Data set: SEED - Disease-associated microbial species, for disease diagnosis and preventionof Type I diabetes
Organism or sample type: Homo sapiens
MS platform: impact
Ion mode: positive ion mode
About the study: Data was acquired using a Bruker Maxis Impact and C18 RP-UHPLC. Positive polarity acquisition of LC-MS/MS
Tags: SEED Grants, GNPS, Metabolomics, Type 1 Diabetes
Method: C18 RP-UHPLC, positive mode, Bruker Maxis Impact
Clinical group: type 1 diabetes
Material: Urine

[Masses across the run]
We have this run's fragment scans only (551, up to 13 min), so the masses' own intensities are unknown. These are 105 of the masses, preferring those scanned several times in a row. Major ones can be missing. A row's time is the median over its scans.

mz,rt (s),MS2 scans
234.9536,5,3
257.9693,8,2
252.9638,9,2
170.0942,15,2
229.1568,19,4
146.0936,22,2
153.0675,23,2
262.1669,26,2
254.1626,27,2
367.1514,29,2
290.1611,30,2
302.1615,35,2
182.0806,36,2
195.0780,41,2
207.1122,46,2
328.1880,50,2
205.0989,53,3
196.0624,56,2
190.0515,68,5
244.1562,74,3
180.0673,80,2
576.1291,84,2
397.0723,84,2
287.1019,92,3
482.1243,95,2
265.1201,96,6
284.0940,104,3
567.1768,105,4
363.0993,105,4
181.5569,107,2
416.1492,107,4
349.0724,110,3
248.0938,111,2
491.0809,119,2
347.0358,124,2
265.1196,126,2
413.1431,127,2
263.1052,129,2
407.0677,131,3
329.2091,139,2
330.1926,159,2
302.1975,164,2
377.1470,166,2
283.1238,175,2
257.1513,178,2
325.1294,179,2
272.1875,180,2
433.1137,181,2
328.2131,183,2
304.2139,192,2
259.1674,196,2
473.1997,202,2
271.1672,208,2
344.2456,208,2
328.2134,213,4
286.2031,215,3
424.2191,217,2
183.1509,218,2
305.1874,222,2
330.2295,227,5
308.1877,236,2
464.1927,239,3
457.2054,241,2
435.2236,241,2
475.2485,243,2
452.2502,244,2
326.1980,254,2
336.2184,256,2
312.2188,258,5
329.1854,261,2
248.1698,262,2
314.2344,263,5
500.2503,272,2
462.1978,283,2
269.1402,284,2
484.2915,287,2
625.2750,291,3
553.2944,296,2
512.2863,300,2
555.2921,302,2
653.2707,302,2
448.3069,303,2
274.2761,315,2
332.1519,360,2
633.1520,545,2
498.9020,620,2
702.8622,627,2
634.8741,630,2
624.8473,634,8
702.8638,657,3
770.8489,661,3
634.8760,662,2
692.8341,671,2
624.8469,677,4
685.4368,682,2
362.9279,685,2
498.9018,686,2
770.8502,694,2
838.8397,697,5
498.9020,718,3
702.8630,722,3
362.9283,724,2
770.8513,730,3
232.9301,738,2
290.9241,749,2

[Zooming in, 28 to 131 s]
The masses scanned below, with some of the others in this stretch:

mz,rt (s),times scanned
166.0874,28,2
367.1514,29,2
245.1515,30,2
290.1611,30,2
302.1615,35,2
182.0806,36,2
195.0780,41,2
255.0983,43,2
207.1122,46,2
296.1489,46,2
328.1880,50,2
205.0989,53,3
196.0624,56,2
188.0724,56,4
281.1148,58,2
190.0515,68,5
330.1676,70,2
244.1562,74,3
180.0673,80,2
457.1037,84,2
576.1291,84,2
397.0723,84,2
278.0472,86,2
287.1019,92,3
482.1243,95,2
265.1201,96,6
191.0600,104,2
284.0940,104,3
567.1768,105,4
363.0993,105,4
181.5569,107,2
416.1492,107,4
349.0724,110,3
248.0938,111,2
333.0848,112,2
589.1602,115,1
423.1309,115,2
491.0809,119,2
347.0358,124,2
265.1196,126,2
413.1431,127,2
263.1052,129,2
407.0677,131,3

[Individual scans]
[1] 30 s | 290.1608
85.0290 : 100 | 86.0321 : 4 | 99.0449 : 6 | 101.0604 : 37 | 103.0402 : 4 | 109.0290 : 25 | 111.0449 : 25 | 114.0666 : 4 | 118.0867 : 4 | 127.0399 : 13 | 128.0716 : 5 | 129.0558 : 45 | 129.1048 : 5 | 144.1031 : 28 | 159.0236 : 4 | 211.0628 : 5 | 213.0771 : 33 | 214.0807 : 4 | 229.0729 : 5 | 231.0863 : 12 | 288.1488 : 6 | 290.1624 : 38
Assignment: [M+H]+ of CAR 6:1;O2, C13H23NO6 (rule-based lipid annotation). Only the carbons, unsaturation and extra oxygens of the chain are known.
Peak assignments:
  m/z 85.0290 C4H5O2+
  m/z 99.0449 C5H7O2+ loss of C8H17NO4
  m/z 101.0604 C5H9O2+ loss of C8H15NO4
  m/z 103.0402 C4H7O3+ loss of C9H17NO3
  m/z 109.0290 C6H5O2+
  m/z 111.0449 C6H7O2+ loss of C7H17NO4
  m/z 118.0867 C5H12NO2+ loss of C8H12O4
  m/z 127.0399 C6H7O3+ loss of C7H17NO3
  m/z 128.0716 C6H10NO2+ loss of C7H14O4
  m/z 129.0558 C6H9O3+ loss of C7H15NO3
  m/z 144.1031 C7H14NO2+ loss of C6H10O4
  m/z 213.0771 C10H13O5+
  m/z 290.1624 C13H24NO6+ (precursor)

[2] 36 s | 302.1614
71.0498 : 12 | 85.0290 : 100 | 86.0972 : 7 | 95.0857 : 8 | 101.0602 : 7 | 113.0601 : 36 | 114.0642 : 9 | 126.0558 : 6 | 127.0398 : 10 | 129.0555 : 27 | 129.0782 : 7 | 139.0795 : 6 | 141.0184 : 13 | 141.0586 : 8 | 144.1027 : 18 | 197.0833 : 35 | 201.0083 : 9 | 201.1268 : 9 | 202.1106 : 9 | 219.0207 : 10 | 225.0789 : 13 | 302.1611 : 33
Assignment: Fragments are those of a acylcarnitine. Mass fits CAR 7:2;O2, C14H23NO6, as [M+H]+.
Peak assignments:
  m/z 71.0498 C4H7O+
  m/z 85.0290 C4H5O2+
  m/z 86.0972 C5H12N+
  m/z 95.0857 C7H11+
  m/z 101.0602 C5H9O2+
  m/z 113.0601 C6H9O2+ loss of C8H15NO4
  m/z 126.0558 C6H8NO2+ loss of C8H16O4
  m/z 127.0398 C6H7O3+ loss of C8H17NO3
  m/z 129.0555 C6H9O3+ loss of C8H15NO3
  m/z 141.0184 C6H5O4+ loss of C8H19NO2
  m/z 144.1027 C7H14NO2+ loss of C7H10O4
  m/z 197.0833 C10H13O4+ loss of C4H11NO2
  m/z 202.1106 C9H16NO4+ loss of C5H8O2
  m/z 225.0789 C11H13O5+
  m/z 302.1611 C14H24NO6+ (precursor)

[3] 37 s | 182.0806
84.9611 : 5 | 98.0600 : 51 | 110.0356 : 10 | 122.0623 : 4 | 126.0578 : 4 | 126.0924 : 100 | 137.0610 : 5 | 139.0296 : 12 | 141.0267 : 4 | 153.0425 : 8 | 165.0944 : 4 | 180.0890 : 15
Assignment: C7H13NNaO3+; most likely C7H13NO3 as [M+Na]+. No structure assigned. This ion alone may not settle the call. Estimated probability 0.90.
Peak assignments:
  m/z 98.0600 C5H8NO+ loss of C2H5NaO2

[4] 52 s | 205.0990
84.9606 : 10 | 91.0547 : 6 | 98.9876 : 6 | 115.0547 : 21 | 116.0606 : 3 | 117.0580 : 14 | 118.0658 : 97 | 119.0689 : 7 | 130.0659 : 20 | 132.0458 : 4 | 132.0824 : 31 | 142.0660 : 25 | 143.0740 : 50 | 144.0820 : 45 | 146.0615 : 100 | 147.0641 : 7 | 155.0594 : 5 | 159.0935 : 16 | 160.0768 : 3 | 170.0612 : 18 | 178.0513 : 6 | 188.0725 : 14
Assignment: Level 2: Tryptophan | C11H12N2O2 | [M+H]+ | NC(Cc1c[nH]c2ccccc12)C(=O)O. Compound class: Organoheterocyclic compounds / Indoles and derivatives.
Peak assignments:
  m/z 91.0547 C7H7+ loss of C4H6N2O2
  m/z 115.0547 C9H7+ loss of C2H6N2O2
  m/z 117.0580 C8H7N+•
  m/z 118.0658 C8H8N+ (piece *c1c[nH]c2ccccc12)
  m/z 130.0659 C9H8N+ indolylmethyl (quinolinium)
  m/z 132.0824 C9H10N+ (piece *Cc1c[nH]c2ccccc12)
  m/z 142.0660 C10H8N+ loss of CH5NO2
  m/z 143.0740 C10H9N+•
  m/z 144.0820 C10H10N+ loss of CH3NO2
  m/z 146.0615 C9H8NO+ loss of C2H5NO
  m/z 159.0935 C10H11N2+ tryptophan immonium
  m/z 170.0612 C11H8NO+ loss of H2O + NH3
  m/z 188.0725 C11H10NO2+ loss of NH3

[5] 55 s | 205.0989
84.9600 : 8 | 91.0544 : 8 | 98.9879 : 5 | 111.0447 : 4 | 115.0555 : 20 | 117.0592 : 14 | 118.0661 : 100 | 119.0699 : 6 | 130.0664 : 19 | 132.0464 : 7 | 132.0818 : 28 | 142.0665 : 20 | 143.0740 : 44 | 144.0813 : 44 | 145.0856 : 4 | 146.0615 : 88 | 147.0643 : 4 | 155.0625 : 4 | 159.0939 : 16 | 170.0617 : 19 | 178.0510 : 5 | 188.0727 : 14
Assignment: [M+H]+ of Tryptophan (C11H12N2O2); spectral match. NC(Cc1c[nH]c2ccccc12)C(=O)O.
Peak assignments:
  m/z 91.0544 C7H7+ loss of C4H6N2O2
  m/z 115.0555 C9H7+ loss of C2H6N2O2
  m/z 117.0592 C8H7N+•
  m/z 118.0661 C8H8N+ (piece *c1c[nH]c2ccccc12)
  m/z 130.0664 C9H8N+ indolylmethyl (quinolinium)
  m/z 132.0818 C9H10N+ (piece *Cc1c[nH]c2ccccc12)
  m/z 142.0665 C10H8N+ loss of CH5NO2
  m/z 143.0740 C10H9N+•
  m/z 144.0813 C10H10N+ loss of CH3NO2
  m/z 146.0615 C9H8NO+ loss of C2H5NO
  m/z 159.0939 C10H11N2+ tryptophan immonium
  m/z 170.0617 C11H8NO+ loss of H2O + NH3
  m/z 188.0727 C11H10NO2+ loss of NH3

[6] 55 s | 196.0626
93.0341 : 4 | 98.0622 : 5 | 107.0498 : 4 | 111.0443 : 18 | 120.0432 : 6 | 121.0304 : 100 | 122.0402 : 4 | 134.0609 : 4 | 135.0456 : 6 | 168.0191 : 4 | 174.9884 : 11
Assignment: Composition C9H10NO4+; not identified further. Estimated probability 1.00.
Peak assignments:
  m/z 93.0341 C6H5O+ loss of C3H5NO3
  m/z 111.0443 C6H7O2+ loss of C3H3NO2
  m/z 121.0304 C7H5O2+ loss of C2H5NO2
  m/z 134.0609 C8H8NO+ loss of CH2O3
  m/z 135.0456 C8H7O2+ loss of CH3NO2

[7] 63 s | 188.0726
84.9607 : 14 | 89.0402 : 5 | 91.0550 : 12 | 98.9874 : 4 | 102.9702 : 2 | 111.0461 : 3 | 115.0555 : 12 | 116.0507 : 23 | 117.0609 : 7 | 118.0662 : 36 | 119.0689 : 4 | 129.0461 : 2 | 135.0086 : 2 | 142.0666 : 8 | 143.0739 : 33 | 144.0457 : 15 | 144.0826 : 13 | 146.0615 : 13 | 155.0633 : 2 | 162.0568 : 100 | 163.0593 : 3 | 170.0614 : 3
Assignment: Elutes with scan 4, and together they fit one molecule, C11H12N2O2, as [M+H]+ there and [M+H-NH3]+ here. The ion is then C11H10NO2+.
Peak assignments:
  m/z 89.0402 C7H5+ loss of C4H5NO2
  m/z 91.0550 C7H7+ loss of C4H3NO2
  m/z 115.0555 C9H7+ loss of C2H3NO2
  m/z 116.0507 C8H6N+ loss of C3H4O2
  m/z 118.0662 C8H8N+ loss of C3H2O2
  m/z 142.0666 C10H8N+ loss of CH2O2
  m/z 143.0739 C10H9N+•
  m/z 144.0457 C9H6NO+ loss of C2H4O
  m/z 144.0826 C10H10N+ loss of CO2
  m/z 146.0615 C9H8NO+ loss of C2H2O
  m/z 162.0568 C9H8NO2+ loss of C2H2

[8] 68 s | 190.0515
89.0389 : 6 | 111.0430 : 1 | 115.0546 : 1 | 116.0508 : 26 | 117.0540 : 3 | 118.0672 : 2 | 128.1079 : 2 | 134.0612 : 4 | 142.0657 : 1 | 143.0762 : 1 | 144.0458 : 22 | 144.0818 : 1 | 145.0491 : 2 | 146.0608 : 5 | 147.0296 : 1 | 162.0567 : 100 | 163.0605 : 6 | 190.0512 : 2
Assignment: [M+H]+ of Kynurenic acid (C10H7NO3); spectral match. C(=O)(O)c1cc(=O)c2ccccc2[nH]1.
Peak assignments:
  m/z 89.0389 C7H5+ loss of C3H3NO3
  m/z 116.0508 C8H6N+ loss of C2H2O3
  m/z 134.0612 C8H8NO+ loss of C2O2
  m/z 144.0458 C9H6NO+ loss of CH2O2
  m/z 162.0567 C9H8NO2+ loss of CO
  m/z 190.0512 C10H8NO3+ (precursor)

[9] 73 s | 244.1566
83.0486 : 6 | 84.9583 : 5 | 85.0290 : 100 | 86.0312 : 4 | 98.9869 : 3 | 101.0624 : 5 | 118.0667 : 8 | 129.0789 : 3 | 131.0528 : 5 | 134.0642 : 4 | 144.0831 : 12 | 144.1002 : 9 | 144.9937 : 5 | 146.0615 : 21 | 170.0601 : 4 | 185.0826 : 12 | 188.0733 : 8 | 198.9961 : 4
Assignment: Composition C12H22NO4+; not identified further. Estimated probability 1.00. Class: Fatty Acyls.
Peak assignments:
  m/z 83.0486 C5H7O+ loss of C7H15NO3
  m/z 85.0290 C4H5O2+ loss of C8H17NO2
  m/z 118.0667 C8H8N+
  m/z 144.0831 C10H10N+
  m/z 146.0615 C9H8NO+
  m/z 185.0826 C9H13O4+ loss of C3H9N

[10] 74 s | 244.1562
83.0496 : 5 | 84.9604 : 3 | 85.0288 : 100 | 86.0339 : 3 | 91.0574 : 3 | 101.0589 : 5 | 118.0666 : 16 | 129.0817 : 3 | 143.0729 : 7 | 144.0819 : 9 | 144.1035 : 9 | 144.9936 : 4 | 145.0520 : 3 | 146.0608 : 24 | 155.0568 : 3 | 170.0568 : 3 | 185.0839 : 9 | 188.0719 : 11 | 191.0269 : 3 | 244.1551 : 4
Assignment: [M+H]+ of CAR 5:1, C12H21NO4 (rule-based lipid annotation).
Peak assignments:
  m/z 83.0496 C5H7O+ loss of C7H15NO3
  m/z 85.0288 C4H5O2+ loss of C8H17NO2
  m/z 118.0666 C8H8N+
  m/z 144.0819 C10H10N+
  m/z 144.1035 C7H14NO2+ loss of C5H8O2
  m/z 146.0608 C9H8NO+
  m/z 244.1551 C12H22NO4+ (precursor)

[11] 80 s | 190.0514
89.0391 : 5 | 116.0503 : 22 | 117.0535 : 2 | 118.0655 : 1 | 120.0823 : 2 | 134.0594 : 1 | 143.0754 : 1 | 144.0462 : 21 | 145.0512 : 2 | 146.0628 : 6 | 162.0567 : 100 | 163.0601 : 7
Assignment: Level 2: Kynurenic acid | C10H7NO3 | [M+H]+ | O=C(O)c1cc(=O)c2ccccc2[nH]1 The spectrum does not separate it from 1-oxo-1,2-dihydroisoquinoline-3-carboxylic acid (O=C(O)c1cc2ccccc2c(=O)[nH]1). Compound class: Quinolines and derivatives.
Peak assignments:
  m/z 89.0391 C7H5+ loss of C3H3NO3
  m/z 116.0503 C8H6N+ loss of C2H2O3
  m/z 144.0462 C9H6NO+ loss of CH2O2
  m/z 162.0567 C9H8NO2+ loss of CO

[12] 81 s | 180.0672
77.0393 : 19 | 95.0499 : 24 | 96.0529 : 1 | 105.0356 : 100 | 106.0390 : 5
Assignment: Composition C9H10NO3+; not identified further. Estimated probability 1.00. Class: Benzene and substituted derivatives.
Peak assignments:
  m/z 77.0393 C6H5+ loss of C3H5NO3
  m/z 95.0499 C6H7O+ loss of C3H3NO2
  m/z 105.0356 C7H5O+ loss of C2H5NO2

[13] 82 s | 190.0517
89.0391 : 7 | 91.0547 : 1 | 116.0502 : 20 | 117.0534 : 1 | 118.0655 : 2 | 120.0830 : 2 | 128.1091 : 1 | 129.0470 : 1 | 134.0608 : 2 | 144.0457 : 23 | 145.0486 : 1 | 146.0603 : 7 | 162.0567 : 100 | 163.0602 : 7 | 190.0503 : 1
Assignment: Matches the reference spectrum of Kynurenic acid. Formula C10H7NO3, ion [M+H]+, structure O=C(O)c1cc(=O)c2ccccc2[nH]1. Could also be 1-oxo-1,2-dihydroisoquinoline-3-carboxylic acid (O=C(O)c1cc2ccccc2c(=O)[nH]1). Compound class: Organoheterocyclic compounds / Quinolines and derivatives.
Peak assignments:
  m/z 89.0391 C7H5+ loss of C3H3NO3
  m/z 116.0502 C8H6N+ loss of C2H2O3
  m/z 134.0608 C8H8NO+ loss of C2O2
  m/z 144.0457 C9H6NO+ loss of CH2O2
  m/z 162.0567 C9H8NO2+ loss of CO
  m/z 190.0503 C10H8NO3+ (precursor)

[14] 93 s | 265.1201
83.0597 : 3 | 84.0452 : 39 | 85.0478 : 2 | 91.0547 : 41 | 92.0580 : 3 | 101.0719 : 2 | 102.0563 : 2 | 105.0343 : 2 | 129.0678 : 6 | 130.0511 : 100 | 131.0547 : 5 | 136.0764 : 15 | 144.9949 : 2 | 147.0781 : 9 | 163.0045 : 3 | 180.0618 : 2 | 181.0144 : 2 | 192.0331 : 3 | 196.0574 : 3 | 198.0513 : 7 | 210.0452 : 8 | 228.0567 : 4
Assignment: Level 2: Phenylacetylglutamine | C13H16N2O4 | [M+H]+ | NC(=O)CCC(NC(=O)Cc1ccccc1)C(=O)O. Class: Organic acids and derivatives / Carboxylic acids and derivatives.
Peak assignments:
  m/z 84.0452 C4H6NO+ loss of C9H11NO3
  m/z 91.0547 C7H7+ benzyl/tropylium
  m/z 101.0719 C4H9N2O+ loss of C9H8O3
  m/z 102.0563 C4H8NO2+ loss of C9H9NO2
  m/z 129.0678 C5H9N2O2+ loss of C8H8O2
  m/z 130.0511 C5H8NO3+ (piece *C(CCC(N)=O)C(=O)O)
  m/z 136.0764 C8H10NO+ (piece *NC(=O)Cc1ccccc1)
  m/z 147.0781 C5H11N2O3+ (piece *NC(CCC(N)=O)C(=O)O)

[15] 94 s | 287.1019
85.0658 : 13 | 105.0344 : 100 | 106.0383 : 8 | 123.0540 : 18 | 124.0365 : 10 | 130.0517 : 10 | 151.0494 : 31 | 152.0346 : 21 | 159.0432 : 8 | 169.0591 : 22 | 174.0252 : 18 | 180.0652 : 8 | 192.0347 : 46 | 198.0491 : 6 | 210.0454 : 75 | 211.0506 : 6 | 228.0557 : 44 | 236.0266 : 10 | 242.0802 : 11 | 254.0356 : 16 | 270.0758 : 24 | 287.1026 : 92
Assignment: Comes out with scan 14, and together they fit one molecule, C13H16N2O4, as [M+H]+ there and [M+Na]+ here. C13H16N2O4, seen as [M+Na]+; assigned to Phenylacetylglutamine, NC(=O)CCC(NC(=O)Cc1ccccc1)C(=O)O. Estimated probability 0.90. Class: Carboxylic acids and derivatives.
Peak assignments:
  m/z 85.0658 C5H9O+
  m/z 105.0344 C7H5O+ loss of C6H11N2NaO3
  m/z 123.0540 C4H8N2NaO+ loss of C9H8O3
  m/z 130.0517 C5H8NO3+ (piece *C(CCC(N)=O)C(=O)O)
  m/z 151.0494 C5H8N2NaO2+ loss of C8H8O2
  m/z 152.0346 C7H6NO3+ loss of C6H10NNaO
  m/z 159.0432 C8H8NaO2+ loss of C5H8N2O2
  m/z 169.0591 C5H10N2NaO3+ loss of C8H6O
  m/z 180.0652 C7H11NNaO3+ loss of C6H5NO
  m/z 242.0802 C12H13NNaO3+ loss of CH3NO
  m/z 270.0758 C13H13NNaO4+ loss of NH3
  m/z 287.1026 C13H16N2NaO4+ (precursor)
Structure candidates for C13H16N2O4 [M+Na]+, most likely first:
  Phenylacetylglutamine, NC(=O)CCC(NC(=O)Cc1ccccc1)C(=O)O (90%)
  something else (10%)

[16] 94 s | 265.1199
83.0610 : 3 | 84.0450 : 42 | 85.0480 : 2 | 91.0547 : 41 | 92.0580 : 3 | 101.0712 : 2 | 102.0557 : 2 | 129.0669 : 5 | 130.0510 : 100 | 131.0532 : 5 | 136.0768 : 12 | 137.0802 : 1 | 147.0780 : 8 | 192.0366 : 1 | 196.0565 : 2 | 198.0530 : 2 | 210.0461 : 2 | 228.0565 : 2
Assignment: [M+H]+ of Phenylacetylglutamine (C13H16N2O4); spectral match. NC(=O)CCC(NC(=O)Cc1ccccc1)C(=O)O. Compound class: Organic acids and derivatives / Carboxylic acids and derivatives.
Peak assignments:
  m/z 83.0610 C4H7N2+ loss of C9H10O4
  m/z 84.0450 C4H6NO+ loss of C9H11NO3
  m/z 91.0547 C7H7+ benzyl/tropylium
  m/z 101.0712 C4H9N2O+ loss of C9H8O3
  m/z 102.0557 C4H8NO2+ loss of C9H9NO2
  m/z 129.0669 C5H9N2O2+ loss of C8H8O2
  m/z 130.0510 C5H8NO3+ (piece *C(CCC(N)=O)C(=O)O)
  m/z 136.0768 C8H10NO+ (piece *NC(=O)Cc1ccccc1)
  m/z 147.0780 C5H11N2O3+ (piece *NC(CCC(N)=O)C(=O)O)

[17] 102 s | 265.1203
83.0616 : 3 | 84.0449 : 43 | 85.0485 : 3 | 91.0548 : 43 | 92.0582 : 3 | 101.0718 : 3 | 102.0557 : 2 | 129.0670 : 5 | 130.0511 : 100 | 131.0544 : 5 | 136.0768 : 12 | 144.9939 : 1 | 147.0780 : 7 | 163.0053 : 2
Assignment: Putatively Phenylacetylglutamine (C13H16N2O4, [M+H]+): NC(=O)CCC(NC(=O)Cc1ccccc1)C(=O)O. Compound class: Carboxylic acids and derivatives.
Peak assignments:
  m/z 83.0616 C4H7N2+ loss of C9H10O4
  m/z 84.0449 C4H6NO+ loss of C9H11NO3
  m/z 91.0548 C7H7+ benzyl/tropylium
  m/z 101.0718 C4H9N2O+ loss of C9H8O3
  m/z 102.0557 C4H8NO2+ loss of C9H9NO2
  m/z 129.0670 C5H9N2O2+ loss of C8H8O2
  m/z 130.0511 C5H8NO3+ (piece *C(CCC(N)=O)C(=O)O)
  m/z 136.0768 C8H10NO+ (piece *NC(=O)Cc1ccccc1)
  m/z 147.0780 C5H11N2O3+ (piece *NC(CCC(N)=O)C(=O)O)

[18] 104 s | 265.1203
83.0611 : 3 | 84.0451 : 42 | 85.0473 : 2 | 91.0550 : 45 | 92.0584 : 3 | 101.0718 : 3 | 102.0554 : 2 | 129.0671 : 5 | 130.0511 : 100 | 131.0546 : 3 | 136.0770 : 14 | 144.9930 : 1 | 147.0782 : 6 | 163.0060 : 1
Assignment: Phenylacetylglutamine, C13H16N2O4, [M+H]+, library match (level 2). SMILES NC(=O)CCC(NC(=O)Cc1ccccc1)C(=O)O. Belongs to Carboxylic acids and derivatives.
Peak assignments:
  m/z 83.0611 C4H7N2+ loss of C9H10O4
  m/z 84.0451 C4H6NO+ loss of C9H11NO3
  m/z 91.0550 C7H7+ benzyl/tropylium
  m/z 101.0718 C4H9N2O+ loss of C9H8O3
  m/z 102.0554 C4H8NO2+ loss of C9H9NO2
  m/z 129.0671 C5H9N2O2+ loss of C8H8O2
  m/z 130.0511 C5H8NO3+ (piece *C(CCC(N)=O)C(=O)O)
  m/z 136.0770 C8H10NO+ (piece *NC(=O)Cc1ccccc1)
  m/z 147.0782 C5H11N2O3+ (piece *NC(CCC(N)=O)C(=O)O)

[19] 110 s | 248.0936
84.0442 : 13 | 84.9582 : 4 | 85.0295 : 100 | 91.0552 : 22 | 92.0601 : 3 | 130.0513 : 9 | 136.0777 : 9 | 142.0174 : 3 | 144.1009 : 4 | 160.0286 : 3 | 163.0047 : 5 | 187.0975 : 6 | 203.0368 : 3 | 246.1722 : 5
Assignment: C13H14NO4+; most likely C13H13NO4 as [M+H]+. No structure assigned. Estimated probability 0.74.
Peak assignments:
  m/z 84.0442 C4H6NO+ loss of C9H8O3
  m/z 85.0295 C4H5O2+ loss of C9H9NO2
  m/z 91.0552 C7H7+ loss of C6H7NO4
  m/z 130.0513 C5H8NO3+ loss of C8H6O
  m/z 136.0777 C8H10NO+ loss of C5H4O3

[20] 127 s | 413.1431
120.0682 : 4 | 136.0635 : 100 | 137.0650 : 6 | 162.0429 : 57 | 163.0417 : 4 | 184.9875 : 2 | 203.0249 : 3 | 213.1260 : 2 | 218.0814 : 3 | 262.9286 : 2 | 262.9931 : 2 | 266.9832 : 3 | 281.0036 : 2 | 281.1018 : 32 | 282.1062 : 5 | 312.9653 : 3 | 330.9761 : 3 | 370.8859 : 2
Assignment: [M+H]+, C15H20N6O8, CC(O)C(NC(=O)Nc1ncnc2c1ncn2C1OC(CO)C(O)C1O)C(=O)O, N6-Threonylcarbamoyladenosine [level 2].
Peak assignments:
  m/z 136.0635 C5H6N5+ protonated adenine
  m/z 162.0429 C6H4N5O+
  m/z 281.1018 C10H13N6O4+ (piece *n1cnc2c(NC(=O)NC(C(=O)O)C(C)O)ncnc21)

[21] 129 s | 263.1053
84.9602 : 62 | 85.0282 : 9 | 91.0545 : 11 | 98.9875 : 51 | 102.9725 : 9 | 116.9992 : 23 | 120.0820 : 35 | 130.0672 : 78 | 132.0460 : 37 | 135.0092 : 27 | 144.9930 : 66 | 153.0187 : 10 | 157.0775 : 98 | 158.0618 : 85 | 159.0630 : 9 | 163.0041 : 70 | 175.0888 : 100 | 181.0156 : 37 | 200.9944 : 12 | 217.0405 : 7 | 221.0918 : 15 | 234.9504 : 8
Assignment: C13H15N2O4+; most likely C13H14N2O4 as [M+H]+. No structure assigned. Estimated probability 0.98.
Peak assignments:
  m/z 85.0282 C4H5O2+ loss of C9H10N2O2
  m/z 91.0545 C7H7+ loss of C6H8N2O4
  m/z 120.0820 C8H10N+ loss of C5H5NO4
  m/z 130.0672 C9H8N+ loss of C4H7NO4
  m/z 132.0460 C8H6NO+ loss of C5H9NO3
  m/z 153.0187 C7H5O4+ loss of C6H10N2
  m/z 157.0775 C10H9N2+ loss of C3H6O4
  m/z 158.0618 C10H8NO+ loss of C3H7NO3
  m/z 175.0888 C10H11N2O+ loss of C3H4O3

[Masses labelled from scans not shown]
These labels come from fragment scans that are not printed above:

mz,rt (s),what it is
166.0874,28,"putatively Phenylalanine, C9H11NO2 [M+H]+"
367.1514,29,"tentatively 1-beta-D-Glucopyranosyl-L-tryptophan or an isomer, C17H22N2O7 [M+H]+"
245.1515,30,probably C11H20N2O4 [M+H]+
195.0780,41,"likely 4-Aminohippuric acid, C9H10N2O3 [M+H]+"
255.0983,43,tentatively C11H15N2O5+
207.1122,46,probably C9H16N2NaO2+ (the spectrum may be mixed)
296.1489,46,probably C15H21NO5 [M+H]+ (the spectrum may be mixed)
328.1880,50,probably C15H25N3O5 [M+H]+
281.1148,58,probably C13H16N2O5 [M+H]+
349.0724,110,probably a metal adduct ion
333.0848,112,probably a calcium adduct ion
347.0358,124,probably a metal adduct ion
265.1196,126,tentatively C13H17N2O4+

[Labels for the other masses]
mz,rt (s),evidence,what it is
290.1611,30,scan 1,"CAR 6:1;O2, C13H23NO6 [M+H]+"
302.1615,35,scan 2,"CAR 7:2;O2, C14H23NO6 [M+H]+"
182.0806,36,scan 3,probably C7H13NO3 [M+Na]+
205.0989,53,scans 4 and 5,"putatively Tryptophan, C11H12N2O2 [M+H]+"
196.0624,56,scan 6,C9H10NO4+
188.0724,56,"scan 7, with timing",probably [M+H-NH3]+ of the molecule that gives 205.0989 (putatively Tryptophan)
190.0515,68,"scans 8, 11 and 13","putatively Kynurenic acid, C10H7NO3 [M+H]+"
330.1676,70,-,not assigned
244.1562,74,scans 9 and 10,"CAR 5:1, C12H21NO4 [M+H]+"
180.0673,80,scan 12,C9H10NO3+
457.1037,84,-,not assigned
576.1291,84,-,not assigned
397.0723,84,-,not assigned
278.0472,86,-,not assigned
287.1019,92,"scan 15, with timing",probably [M+Na]+ of the molecule that gives 265.1201 (putatively Phenylacetylglutamine)
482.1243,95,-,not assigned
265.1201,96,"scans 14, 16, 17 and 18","putatively Phenylacetylglutamine, C13H16N2O4 [M+H]+"
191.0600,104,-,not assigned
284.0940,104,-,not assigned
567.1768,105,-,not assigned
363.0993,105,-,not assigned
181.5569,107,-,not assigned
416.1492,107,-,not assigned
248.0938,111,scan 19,probably C13H13NO4 [M+H]+
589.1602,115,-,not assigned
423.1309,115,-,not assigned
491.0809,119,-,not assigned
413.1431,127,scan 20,"putatively N6-Threonylcarbamoyladenosine, C15H20N6O8 [M+H]+"
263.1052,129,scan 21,probably C13H14N2O4 [M+H]+
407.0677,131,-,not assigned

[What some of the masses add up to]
- At 53 s, 2 masses probably come from one molecule, putatively Tryptophan (C11H12N2O2): 205.0989 [M+H]+ and 188.0724 [M+H-NH3]+.
- At 96 s, 2 masses probably come from one molecule, putatively Phenylacetylglutamine (C13H16N2O4): 265.1201 [M+H]+ and 287.1019 [M+Na]+.